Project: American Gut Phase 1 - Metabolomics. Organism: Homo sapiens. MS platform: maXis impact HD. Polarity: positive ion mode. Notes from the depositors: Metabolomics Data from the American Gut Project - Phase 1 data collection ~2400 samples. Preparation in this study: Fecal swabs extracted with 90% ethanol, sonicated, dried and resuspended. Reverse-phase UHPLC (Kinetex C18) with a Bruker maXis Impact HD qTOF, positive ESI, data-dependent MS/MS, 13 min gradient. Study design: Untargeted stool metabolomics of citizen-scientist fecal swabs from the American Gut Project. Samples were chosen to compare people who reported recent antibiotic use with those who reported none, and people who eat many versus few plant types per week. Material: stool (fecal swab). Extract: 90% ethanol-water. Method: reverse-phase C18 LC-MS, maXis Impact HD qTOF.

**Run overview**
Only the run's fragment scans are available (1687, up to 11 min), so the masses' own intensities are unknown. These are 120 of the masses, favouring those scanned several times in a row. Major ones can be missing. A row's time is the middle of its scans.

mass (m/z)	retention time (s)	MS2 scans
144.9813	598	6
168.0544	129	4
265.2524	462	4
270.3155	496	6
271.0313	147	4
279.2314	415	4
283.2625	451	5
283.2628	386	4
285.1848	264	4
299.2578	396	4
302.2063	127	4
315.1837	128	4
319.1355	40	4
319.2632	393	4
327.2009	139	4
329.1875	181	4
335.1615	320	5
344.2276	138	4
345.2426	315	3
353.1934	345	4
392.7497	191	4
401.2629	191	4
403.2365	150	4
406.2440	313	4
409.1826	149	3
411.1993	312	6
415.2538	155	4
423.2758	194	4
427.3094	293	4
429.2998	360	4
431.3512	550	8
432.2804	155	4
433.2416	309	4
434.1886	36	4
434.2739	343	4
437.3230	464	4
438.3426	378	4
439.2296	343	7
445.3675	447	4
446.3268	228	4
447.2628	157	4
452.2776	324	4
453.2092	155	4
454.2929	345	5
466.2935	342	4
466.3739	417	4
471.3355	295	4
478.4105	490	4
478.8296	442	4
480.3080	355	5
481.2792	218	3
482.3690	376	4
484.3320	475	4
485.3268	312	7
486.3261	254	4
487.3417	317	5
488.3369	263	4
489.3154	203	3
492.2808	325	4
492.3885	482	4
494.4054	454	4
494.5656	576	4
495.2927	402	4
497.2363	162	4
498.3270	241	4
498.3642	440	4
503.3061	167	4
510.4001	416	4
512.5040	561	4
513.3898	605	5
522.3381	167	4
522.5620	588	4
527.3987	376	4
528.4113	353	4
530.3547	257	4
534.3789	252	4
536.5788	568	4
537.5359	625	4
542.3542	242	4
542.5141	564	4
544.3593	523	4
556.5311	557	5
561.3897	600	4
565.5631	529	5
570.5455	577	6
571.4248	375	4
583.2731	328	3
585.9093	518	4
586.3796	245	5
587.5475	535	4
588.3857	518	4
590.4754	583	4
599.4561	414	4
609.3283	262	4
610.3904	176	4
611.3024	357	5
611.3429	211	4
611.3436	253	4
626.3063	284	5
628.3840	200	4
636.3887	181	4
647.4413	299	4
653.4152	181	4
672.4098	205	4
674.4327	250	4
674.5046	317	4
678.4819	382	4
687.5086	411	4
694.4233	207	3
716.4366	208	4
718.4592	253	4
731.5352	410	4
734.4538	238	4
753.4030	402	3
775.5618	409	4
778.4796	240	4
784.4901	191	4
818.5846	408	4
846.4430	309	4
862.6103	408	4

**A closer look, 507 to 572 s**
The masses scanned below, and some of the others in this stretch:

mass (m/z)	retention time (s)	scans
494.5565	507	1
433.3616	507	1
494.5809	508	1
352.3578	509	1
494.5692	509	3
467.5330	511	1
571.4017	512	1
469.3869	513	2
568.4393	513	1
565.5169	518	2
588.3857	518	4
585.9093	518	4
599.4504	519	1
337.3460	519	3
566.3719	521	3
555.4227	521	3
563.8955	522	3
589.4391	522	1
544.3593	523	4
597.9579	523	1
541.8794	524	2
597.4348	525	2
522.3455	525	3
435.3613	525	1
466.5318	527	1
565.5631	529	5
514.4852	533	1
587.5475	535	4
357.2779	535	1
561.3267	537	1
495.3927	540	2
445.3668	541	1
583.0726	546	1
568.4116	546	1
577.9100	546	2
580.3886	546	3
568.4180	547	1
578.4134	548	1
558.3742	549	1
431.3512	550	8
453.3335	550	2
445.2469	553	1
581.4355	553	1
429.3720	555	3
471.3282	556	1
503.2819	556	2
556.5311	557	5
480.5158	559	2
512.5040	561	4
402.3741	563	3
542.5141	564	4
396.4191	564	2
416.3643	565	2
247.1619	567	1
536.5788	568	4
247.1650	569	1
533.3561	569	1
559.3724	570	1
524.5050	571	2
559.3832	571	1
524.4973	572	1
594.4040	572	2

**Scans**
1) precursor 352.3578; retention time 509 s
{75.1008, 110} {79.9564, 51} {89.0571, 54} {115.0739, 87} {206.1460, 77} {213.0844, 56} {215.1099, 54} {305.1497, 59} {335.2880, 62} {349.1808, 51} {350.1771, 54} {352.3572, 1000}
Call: Best ion formula, uncertain: C23H46NO+. This scan alone may not settle the call.

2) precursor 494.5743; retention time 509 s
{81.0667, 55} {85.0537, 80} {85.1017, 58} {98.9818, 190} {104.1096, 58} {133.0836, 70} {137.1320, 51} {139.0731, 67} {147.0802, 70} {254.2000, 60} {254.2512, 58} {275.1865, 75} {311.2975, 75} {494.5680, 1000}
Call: Low-mass fragments fit 137.1320 C10H17+, 85.1017 C6H13+.

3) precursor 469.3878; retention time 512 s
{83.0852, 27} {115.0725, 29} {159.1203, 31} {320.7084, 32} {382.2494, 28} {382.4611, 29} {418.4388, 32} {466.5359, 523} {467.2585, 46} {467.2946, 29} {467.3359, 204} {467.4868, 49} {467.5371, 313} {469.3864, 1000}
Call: Best ion formula, uncertain: C26H54NaO5+. This ion alone may not settle the call. Some main peaks are unassigned, so the spectrum may be mixed.

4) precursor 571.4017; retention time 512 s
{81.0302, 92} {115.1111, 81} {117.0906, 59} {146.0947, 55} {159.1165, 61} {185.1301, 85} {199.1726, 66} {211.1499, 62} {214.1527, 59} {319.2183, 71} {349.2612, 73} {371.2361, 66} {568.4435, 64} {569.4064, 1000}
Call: Low-mass fragments fit 159.1165 C12H15+.

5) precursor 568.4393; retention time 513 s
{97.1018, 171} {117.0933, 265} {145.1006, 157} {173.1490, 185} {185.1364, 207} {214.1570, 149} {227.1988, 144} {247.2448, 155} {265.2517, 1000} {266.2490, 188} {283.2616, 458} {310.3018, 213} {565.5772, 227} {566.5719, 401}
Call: Low-mass fragments fit 145.1006 C11H13+, 97.1018 C7H13+.

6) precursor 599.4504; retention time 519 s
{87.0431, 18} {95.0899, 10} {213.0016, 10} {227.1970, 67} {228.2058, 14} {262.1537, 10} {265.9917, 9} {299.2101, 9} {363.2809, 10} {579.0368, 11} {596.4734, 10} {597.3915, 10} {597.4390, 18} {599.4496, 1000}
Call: Best ion formula, uncertain: C32H64NaO8+. This ion alone may not settle the call.

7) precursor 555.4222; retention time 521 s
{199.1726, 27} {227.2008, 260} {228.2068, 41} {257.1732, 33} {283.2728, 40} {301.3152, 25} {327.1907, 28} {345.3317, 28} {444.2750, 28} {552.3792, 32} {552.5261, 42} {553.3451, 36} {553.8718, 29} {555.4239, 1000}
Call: Best ion formula, uncertain: C30H60NaO7+.

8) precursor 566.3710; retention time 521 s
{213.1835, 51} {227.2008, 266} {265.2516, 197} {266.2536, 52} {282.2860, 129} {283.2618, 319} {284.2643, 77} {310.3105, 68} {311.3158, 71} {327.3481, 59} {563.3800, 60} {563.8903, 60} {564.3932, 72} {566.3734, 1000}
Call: Formula candidates: C31H52NO8+ 0.08.

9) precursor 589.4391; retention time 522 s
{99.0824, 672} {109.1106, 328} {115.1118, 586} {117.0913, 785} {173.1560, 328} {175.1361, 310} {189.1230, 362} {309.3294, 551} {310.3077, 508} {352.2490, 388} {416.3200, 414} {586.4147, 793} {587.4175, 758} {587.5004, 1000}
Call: Low-mass fragments fit 117.0913 C6H13O2+, 115.1118 C7H15O+.

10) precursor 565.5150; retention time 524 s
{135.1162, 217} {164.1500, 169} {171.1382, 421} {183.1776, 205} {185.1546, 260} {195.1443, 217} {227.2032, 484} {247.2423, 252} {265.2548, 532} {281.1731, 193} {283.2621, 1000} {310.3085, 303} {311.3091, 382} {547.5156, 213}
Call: Ion formula C36H69O4+; adduct and structure open. This scan alone may not settle the call. Some main peaks are unassigned, so the spectrum may be mixed.

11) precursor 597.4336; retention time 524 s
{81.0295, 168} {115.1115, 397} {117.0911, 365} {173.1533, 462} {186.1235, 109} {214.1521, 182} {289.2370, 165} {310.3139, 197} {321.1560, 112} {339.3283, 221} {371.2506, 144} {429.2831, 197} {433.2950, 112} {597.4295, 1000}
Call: Best ion formula, uncertain: C32H62NaO8+. This ion alone may not settle the call.

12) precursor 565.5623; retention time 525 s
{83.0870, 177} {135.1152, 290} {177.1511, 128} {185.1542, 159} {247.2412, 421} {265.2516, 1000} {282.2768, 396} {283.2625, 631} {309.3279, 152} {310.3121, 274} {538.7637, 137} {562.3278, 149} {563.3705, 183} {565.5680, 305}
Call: Best ion formula, uncertain: C36H73N2O2+. This scan alone may not settle the call.

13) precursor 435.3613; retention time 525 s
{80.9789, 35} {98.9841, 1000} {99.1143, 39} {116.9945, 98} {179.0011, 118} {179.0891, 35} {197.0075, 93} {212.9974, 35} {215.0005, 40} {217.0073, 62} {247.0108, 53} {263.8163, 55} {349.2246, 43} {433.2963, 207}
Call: [M+H]+ of C24H51O4P; best candidate, uncertain: Tris(2-ethylhexyl)phosphate, CCCCC(CC)COP(=O)(OCC(CC)CCCC)OCC(CC)CCCC. Confidence 0.63.
Chance of each structure for C24H51O4P [M+H]+: Tris(2-ethylhexyl)phosphate, CCCCC(CC)COP(=O)(OCC(CC)CCCC)OCC(CC)CCCC 0.63 | dodecyl dihexyl phosphate, CCCCCCCCCCCCOP(=O)(OCCCCCC)OCCCCCC 0.08 | trioctyl phosphate, CCCCCCCCOP(=O)(OCCCCCCCC)OCCCCCCCC 0.06 | didodecyl hydrogen phosphate, CCCCCCCCCCCCOP(=O)(O)OCCCCCCCCCCCC 0.03 | none of these 0.20

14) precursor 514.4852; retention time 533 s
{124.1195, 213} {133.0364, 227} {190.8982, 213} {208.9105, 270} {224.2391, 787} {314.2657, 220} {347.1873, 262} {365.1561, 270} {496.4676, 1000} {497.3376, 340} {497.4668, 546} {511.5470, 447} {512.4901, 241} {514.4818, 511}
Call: Ion formula C31H64NO4+; adduct and structure open. This scan alone may not settle the call. Some main peaks are unassigned, so the spectrum may be mixed.

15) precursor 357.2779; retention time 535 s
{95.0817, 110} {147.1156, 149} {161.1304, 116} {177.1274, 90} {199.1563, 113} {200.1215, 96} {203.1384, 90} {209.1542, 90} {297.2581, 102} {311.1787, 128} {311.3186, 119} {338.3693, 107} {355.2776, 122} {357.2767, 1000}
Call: Ion formula C24H37O2+; adduct and structure open. This scan alone may not settle the call.

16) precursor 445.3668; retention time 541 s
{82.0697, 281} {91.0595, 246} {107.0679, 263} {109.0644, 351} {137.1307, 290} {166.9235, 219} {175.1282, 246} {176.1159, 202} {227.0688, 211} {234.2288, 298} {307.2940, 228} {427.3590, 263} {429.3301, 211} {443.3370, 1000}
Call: Best ion formula, uncertain: C29H49O3+.

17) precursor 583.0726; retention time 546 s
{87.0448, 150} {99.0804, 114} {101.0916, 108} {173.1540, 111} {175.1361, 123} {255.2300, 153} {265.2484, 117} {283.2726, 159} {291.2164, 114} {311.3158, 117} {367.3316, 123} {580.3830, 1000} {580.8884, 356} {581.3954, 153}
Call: Low-mass fragments fit 173.1540 C10H21O2+, 87.0448 C4H7O2+.

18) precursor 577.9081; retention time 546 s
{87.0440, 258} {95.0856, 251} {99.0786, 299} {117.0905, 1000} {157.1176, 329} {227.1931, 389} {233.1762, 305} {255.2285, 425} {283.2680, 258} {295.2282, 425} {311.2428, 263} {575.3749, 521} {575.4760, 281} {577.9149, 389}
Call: Low-mass fragments fit 95.0856 C7H11+, 87.0440 C4H7O2+.

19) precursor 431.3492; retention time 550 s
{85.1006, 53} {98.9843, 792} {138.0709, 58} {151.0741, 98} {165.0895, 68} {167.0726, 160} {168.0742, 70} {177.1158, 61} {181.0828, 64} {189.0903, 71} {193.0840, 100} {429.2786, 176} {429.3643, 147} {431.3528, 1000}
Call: Best ion formula, uncertain: C28H47O3+. This scan alone may not settle the call. Some main peaks are unassigned, so the spectrum may be mixed.

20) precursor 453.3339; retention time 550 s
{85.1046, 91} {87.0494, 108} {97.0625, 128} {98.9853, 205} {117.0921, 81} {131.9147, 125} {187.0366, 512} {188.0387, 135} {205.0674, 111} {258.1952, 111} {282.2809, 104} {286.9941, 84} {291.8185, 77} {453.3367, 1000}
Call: Best ion formula, uncertain: C30H45O3+. This scan alone may not settle the call. Some main peaks are unassigned, so the spectrum may be mixed.

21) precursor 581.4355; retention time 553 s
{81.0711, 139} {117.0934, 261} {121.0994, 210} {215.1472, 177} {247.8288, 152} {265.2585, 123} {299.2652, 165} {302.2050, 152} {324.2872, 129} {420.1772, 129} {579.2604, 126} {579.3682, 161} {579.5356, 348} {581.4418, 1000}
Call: Best ion formula, uncertain: C32H62NaO7+. This ion alone may not settle the call. Some main peaks are unassigned, so the spectrum may be mixed.

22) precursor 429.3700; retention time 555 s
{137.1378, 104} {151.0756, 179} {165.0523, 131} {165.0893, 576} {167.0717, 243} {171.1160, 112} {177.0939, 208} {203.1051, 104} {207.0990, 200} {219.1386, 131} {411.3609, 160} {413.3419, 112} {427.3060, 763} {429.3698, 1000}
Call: Best ion formula, uncertain: C29H49O2+. This scan alone may not settle the call.

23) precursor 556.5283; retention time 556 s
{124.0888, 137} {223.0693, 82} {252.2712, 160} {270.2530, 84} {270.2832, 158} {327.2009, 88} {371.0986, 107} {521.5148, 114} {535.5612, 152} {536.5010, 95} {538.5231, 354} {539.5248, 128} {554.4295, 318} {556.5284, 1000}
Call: Best ion formula, uncertain: C34H70NO4+.

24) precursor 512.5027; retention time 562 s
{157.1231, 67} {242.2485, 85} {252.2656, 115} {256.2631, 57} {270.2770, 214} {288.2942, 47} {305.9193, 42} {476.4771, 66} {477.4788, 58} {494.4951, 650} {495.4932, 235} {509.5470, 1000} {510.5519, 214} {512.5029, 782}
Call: Assigned product ions: 494.4951 C32H64NO2+, 270.2770 C17H36NO+. Ion formula C32H66NO3+; adduct and structure open.

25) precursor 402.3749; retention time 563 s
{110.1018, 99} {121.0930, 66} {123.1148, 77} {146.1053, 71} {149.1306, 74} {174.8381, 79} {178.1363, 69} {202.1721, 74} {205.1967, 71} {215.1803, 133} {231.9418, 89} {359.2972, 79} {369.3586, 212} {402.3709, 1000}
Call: Best ion formula, uncertain: C27H48NO+. This scan alone may not settle the call.

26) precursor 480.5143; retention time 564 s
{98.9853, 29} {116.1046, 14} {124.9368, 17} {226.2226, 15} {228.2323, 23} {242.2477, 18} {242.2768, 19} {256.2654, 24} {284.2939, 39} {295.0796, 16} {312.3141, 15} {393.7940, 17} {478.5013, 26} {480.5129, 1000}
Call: Assigned product ions: 284.2939 C18H38NO+, 242.2477 C15H32NO+, 228.2323 C14H30NO+. Best ion formula, uncertain: C32H66NO+.

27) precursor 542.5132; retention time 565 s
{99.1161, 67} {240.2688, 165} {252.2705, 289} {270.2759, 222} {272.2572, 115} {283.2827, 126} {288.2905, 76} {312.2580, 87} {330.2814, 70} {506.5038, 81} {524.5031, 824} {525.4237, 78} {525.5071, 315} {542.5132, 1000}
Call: Mass differences fit H2O to 524.5031. Fragment formulas: 524.5031 C33H66NO3+, 288.2905 C17H38NO2+, 272.2572 C16H34NO2+, 240.2688 C16H34N+. Probably Cer 33:0;O3, C33H67NO4, as [M+H]+. Confidence 0.75.

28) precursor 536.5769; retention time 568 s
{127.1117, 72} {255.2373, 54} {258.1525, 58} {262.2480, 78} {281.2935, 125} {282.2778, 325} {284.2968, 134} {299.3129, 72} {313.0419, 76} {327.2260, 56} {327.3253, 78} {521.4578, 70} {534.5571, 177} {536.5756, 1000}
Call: Assigned ions: 282.2778 C18H36NO+, 127.1117 C8H15O+. Best ion formula, uncertain: C36H74NO+.

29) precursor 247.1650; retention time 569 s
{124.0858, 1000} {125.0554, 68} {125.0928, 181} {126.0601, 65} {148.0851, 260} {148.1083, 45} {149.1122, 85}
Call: Best ion formula, uncertain: C12H19N6+. This scan alone may not settle the call. Confidence 0.85.

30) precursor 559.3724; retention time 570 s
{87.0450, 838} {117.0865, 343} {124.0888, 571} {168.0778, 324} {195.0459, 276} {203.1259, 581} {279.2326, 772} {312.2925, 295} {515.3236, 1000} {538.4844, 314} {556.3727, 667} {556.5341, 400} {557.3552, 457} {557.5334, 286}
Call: Not annotated.

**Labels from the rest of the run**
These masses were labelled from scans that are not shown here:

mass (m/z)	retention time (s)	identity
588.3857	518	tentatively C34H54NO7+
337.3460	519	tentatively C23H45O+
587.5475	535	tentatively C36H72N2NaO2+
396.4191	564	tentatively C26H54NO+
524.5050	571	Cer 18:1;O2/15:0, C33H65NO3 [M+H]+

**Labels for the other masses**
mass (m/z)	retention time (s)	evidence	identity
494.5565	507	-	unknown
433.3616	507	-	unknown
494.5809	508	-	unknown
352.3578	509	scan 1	tentatively C23H46NO+
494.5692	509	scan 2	unknown
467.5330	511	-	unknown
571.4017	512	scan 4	unknown
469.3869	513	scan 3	tentatively C26H54NaO5+ (the spectrum may be mixed)
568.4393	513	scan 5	unknown
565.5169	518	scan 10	probably C36H69O4+ (the spectrum may be mixed)
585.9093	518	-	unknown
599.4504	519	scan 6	tentatively C32H64NaO8+
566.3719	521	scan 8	unknown
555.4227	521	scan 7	tentatively C30H60NaO7+
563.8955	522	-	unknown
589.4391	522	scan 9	unknown
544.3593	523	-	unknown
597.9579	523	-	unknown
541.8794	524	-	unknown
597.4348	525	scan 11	tentatively C32H62NaO8+
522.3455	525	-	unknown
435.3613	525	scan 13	tentatively Tris(2-ethylhexyl)phosphate, C24H51O4P [M+H]+, usually a lab contaminant
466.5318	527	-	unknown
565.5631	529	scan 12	tentatively C36H73N2O2+
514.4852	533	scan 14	probably C31H64NO4+ (the spectrum may be mixed)
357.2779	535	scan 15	probably C24H37O2+
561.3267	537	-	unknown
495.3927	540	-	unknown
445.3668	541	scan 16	tentatively C29H49O3+
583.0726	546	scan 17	unknown
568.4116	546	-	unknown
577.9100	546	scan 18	unknown
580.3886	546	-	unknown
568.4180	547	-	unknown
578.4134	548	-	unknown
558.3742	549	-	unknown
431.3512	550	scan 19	tentatively C28H47O3+ (the spectrum may be mixed)
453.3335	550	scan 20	tentatively C30H45O3+ (the spectrum may be mixed)
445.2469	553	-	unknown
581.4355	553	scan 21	tentatively C32H62NaO7+ (the spectrum may be mixed)
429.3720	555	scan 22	tentatively C29H49O2+
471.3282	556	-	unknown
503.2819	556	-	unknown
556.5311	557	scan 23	tentatively C34H70NO4+
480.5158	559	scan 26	tentatively C32H66NO+
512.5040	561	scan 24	probably C32H66NO3+
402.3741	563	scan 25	tentatively C27H48NO+
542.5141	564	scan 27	likely Cer 33:0;O3, C33H67NO4 [M+H]+
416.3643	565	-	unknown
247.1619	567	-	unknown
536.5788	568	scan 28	tentatively C36H74NO+
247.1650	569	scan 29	tentatively C12H19N6+
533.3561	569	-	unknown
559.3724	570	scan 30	unknown
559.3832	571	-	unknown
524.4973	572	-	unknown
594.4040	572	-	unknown